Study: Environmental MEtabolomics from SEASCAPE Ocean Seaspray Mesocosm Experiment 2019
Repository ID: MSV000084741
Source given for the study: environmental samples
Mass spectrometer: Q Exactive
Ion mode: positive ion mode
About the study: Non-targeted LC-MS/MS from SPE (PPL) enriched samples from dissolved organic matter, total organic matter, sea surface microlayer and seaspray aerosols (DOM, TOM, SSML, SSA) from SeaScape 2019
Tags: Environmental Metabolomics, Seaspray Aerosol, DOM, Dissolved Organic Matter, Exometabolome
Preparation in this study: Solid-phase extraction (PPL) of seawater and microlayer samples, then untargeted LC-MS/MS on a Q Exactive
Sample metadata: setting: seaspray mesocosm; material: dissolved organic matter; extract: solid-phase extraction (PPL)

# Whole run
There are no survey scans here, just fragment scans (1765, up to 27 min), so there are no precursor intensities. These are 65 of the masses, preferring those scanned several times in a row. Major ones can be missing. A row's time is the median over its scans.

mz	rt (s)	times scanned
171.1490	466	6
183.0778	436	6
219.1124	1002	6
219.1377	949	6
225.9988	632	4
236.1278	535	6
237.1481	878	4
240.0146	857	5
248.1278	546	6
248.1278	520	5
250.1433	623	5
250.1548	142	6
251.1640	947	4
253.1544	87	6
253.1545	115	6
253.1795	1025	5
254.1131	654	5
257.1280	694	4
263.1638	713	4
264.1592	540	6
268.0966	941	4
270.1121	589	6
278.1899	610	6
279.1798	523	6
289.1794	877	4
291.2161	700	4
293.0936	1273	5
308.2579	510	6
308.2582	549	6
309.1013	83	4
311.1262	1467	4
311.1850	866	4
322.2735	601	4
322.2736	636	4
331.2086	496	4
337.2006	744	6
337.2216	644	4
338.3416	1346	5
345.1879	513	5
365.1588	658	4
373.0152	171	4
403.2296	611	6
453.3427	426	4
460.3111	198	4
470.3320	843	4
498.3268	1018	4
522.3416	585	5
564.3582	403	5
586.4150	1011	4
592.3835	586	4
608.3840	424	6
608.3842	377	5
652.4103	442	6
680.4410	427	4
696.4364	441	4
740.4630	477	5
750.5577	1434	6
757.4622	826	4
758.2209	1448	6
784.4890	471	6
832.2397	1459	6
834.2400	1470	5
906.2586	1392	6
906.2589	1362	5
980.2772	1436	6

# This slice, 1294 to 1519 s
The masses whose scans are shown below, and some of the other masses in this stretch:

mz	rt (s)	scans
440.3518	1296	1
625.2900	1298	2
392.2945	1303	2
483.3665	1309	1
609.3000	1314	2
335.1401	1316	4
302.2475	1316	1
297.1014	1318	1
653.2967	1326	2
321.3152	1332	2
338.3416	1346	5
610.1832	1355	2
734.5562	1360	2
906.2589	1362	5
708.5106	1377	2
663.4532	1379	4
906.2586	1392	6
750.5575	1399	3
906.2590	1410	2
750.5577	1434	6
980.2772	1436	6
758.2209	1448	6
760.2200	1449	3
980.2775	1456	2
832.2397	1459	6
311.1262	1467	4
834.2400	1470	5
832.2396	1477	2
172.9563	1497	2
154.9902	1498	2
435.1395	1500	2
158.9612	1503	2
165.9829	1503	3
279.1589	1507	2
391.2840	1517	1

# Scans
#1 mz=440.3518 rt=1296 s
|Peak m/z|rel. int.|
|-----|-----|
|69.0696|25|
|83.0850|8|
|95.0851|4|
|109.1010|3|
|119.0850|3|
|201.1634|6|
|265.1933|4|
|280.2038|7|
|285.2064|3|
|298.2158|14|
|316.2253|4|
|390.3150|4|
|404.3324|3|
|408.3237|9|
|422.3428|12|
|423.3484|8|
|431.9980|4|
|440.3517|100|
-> Peaks explained: 298.2158 C20H28NO+, 83.0850 C6H11+, 69.0696 C5H9+. Ion C29H46NO2+, likely [M+H]+ of C29H45NO2; structure open.

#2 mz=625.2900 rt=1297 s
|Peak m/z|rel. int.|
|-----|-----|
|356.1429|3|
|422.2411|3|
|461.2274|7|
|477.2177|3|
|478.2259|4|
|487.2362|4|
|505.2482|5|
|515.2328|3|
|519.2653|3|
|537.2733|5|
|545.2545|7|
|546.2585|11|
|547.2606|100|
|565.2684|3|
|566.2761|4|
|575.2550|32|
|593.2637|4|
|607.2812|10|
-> Assigned ions: 607.2812 C34H40FN2O7+, 575.2550 C33H36FN2O6+, 547.2606 C32H36FN2O5+, 545.2545 C30H38FO8+. Formula only (level 4): C34H41FN2O8, [M+H]+.

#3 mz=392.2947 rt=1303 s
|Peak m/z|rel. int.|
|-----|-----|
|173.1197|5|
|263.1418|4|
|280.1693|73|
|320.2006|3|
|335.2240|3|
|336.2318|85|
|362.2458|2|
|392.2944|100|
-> Fragment formulas: 336.2318 C23H30NO+, 280.1693 C19H22NO+, 263.1418 C19H19O+. Ion C27H38NO+, likely [M+H]+ of C27H37NO; structure open.

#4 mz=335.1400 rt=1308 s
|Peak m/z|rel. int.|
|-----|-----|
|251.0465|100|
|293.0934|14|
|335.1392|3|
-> Fragment formulas: 293.0934 C15H18O4P+, 251.0465 C12H12O4P+. Ion C18H24O4P+, likely [M+H]+ of C18H23O4P; structure open. Likely class: Organic phosphoric acids and derivatives.
Ranked candidates for C18H23O4P [M+H]+: bis(2-propan-2-ylphenyl) hydrogen phosphate, CC(C)c1ccccc1OP(=O)(O)Oc1ccccc1C(C)C: 0.06; bis(4-propan-2-ylphenyl) hydrogen phosphate, CC(C)c1ccc(OP(=O)(O)Oc2ccc(C(C)C)cc2)cc1: 0.06; bis(3-propan-2-ylphenyl) hydrogen phosphate, CC(C)c1cccc(OP(=O)(O)Oc2cccc(C(C)C)c2)c1: 0.06; other: 0.82

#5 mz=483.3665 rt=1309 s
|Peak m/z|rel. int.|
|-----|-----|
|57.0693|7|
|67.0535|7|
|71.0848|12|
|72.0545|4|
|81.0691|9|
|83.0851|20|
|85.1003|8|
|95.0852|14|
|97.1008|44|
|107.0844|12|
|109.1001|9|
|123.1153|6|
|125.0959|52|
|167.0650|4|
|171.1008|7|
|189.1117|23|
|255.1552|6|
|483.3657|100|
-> Low-mass fragments fit 125.0959 C8H13O+, 97.1008 C7H13+, 95.0852 C7H11+, 83.0851 C6H11+, 57.0693 C4H9+. Formula candidates: C28H51O6+, score 0.47.

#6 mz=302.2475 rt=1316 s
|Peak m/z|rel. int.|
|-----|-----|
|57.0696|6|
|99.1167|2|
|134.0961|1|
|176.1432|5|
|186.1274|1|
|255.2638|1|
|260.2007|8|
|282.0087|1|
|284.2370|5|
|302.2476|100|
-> Fragments: 284.2370 C20H30N+, 260.2007 C17H26NO+, 176.1432 C12H18N+, 57.0696 C4H9+. The ion is C20H32NO+.

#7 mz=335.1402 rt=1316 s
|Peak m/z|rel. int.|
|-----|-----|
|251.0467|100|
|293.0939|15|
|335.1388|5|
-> Ion C18H24O4P+, likely [M+H]+ of C18H23O4P; structure open. Likely class: Organic phosphoric acids and derivatives.
Ranked candidates for C18H23O4P [M+H]+: bis(2-propan-2-ylphenyl) hydrogen phosphate, CC(C)c1ccccc1OP(=O)(O)Oc1ccccc1C(C)C: 0.06; bis(4-propan-2-ylphenyl) hydrogen phosphate, CC(C)c1ccc(OP(=O)(O)Oc2ccc(C(C)C)cc2)cc1: 0.06; bis(3-propan-2-ylphenyl) hydrogen phosphate, CC(C)c1cccc(OP(=O)(O)Oc2cccc(C(C)C)c2)c1: 0.06; other: 0.82

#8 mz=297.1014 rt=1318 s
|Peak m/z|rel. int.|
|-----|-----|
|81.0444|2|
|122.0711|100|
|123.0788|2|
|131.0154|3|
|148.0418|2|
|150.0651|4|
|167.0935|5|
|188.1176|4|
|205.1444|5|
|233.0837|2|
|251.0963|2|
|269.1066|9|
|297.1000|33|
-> Assigned ions: 269.1066 C11H17N4O2S+, 205.1444 C11H17N4+, 150.0651 C7H8N3O+, 122.0711 C6H8N3+. Ion formula probably C12H17N4O3S+.

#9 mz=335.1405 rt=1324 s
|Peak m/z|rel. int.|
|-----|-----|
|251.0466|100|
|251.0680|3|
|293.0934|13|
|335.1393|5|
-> Assigned ions: 293.0934 C15H18O4P+, 251.0466 C12H12O4P+. Ion C18H24O4P+, likely [M+H]+ of C18H23O4P; structure open. Likely class: Organic phosphoric acids and derivatives.
Ranked candidates for C18H23O4P [M+H]+: bis(2-propan-2-ylphenyl) hydrogen phosphate, CC(C)c1ccccc1OP(=O)(O)Oc1ccccc1C(C)C: 0.06; bis(4-propan-2-ylphenyl) hydrogen phosphate, CC(C)c1ccc(OP(=O)(O)Oc2ccc(C(C)C)cc2)cc1: 0.06; bis(3-propan-2-ylphenyl) hydrogen phosphate, CC(C)c1cccc(OP(=O)(O)Oc2cccc(C(C)C)c2)c1: 0.06; other: 0.82

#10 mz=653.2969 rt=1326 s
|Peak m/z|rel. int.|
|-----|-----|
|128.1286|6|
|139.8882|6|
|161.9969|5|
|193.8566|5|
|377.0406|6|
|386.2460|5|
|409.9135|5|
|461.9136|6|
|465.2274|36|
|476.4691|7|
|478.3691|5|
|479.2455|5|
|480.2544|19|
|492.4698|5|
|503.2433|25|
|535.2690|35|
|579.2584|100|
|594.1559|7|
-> Ion C37H41N4O7+, likely [M+H]+ of C37H40N4O7; structure open.
Ranked candidates for C37H40N4O7 [M+H]+: CCC1=C(C)C2=NC1=CC1=NC3=C(C4=NC(=CC5=NC(=C2)C(CC)=C5C)C(C)C4CCC(=O)OC)C(OC)(C(=O)OC)OC(=O)C3=C1C (in silico): 0.12; C=Cc1c2[nH]c(c1C)C=C1N=C(C(=C(O)C(=O)OC)C3=NC(=CC4=NC(=C2)C(C)=C4CC)C(C)=C3C(=O)OC)C(CCC(=O)OC)C1C: 0.04; other: 0.84

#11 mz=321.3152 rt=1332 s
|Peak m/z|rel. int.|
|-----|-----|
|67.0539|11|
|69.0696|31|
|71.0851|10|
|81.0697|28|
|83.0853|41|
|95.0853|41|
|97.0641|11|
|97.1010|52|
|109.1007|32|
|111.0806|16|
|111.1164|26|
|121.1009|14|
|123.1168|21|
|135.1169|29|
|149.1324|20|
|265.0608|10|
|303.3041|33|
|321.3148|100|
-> Fragments: 97.1010 C7H13+, 95.0853 C7H11+, 83.0853 C6H11+. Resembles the [M+H-H2O]+ spectrum of FA 18:1 (m/z 265.2526); the precursor differs by +C4H8. That gives C22H41O+. Probably C4H8 more (longer chain); the site is not known.

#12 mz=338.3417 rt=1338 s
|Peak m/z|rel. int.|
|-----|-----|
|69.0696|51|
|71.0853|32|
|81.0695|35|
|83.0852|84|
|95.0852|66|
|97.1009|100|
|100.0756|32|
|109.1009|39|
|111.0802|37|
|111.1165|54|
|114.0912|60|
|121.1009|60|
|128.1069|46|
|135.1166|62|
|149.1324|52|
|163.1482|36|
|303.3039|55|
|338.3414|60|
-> Peaks explained: 97.1009 C7H13+, 83.0852 C6H11+. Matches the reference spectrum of FA 22:1 amide: C22H43NO, ion [M+H]+. Class: fatty acid amide.

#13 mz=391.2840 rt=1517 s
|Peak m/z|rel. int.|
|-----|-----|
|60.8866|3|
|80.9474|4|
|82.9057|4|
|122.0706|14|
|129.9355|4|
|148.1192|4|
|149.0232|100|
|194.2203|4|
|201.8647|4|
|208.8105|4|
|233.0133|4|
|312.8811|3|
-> Ion C24H39O4+, likely [M+H]+ of C24H38O4; structure open. Likely class: Benzene and substituted derivatives.
Ranked candidates for C24H38O4 [M+H]+: Dioctyl Phthalate, CCCCCCCCOC(=O)c1ccccc1C(=O)OCCCCCCCC: 0.06; Diisooctyl phthalate, CC(C)CCCCCOC(=O)c1ccccc1C(=O)OCCCCCC(C)C: 0.06; other: 0.88

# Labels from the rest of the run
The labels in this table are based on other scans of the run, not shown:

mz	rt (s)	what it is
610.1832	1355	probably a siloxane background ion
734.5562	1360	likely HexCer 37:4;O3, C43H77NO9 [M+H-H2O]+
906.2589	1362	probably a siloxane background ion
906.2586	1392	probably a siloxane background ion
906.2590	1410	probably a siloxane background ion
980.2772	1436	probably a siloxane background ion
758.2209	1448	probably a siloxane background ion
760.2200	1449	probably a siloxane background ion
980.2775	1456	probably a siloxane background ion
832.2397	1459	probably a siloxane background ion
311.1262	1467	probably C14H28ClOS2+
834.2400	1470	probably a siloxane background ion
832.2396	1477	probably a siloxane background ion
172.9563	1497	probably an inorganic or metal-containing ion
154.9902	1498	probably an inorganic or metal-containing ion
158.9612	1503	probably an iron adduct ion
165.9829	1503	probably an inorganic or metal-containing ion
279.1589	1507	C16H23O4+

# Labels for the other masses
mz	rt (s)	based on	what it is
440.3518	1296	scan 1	probably C29H45NO2 [M+H]+
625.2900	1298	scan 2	probably C34H41FN2O8 [M+H]+
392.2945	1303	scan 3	probably C27H37NO [M+H]+
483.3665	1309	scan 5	unknown
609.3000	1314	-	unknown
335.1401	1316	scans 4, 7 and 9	probably C18H23O4P [M+H]+
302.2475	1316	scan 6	C20H32NO+
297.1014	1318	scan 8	tentatively C12H17N4O3S+
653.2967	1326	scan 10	probably C37H40N4O7 [M+H]+
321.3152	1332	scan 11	C22H41O+
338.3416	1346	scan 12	putatively FA 22:1 amide, C22H43NO [M+H]+, usually a lab contaminant
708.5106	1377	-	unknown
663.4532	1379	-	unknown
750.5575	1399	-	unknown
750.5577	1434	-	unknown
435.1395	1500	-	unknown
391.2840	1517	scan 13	probably C24H38O4 [M+H]+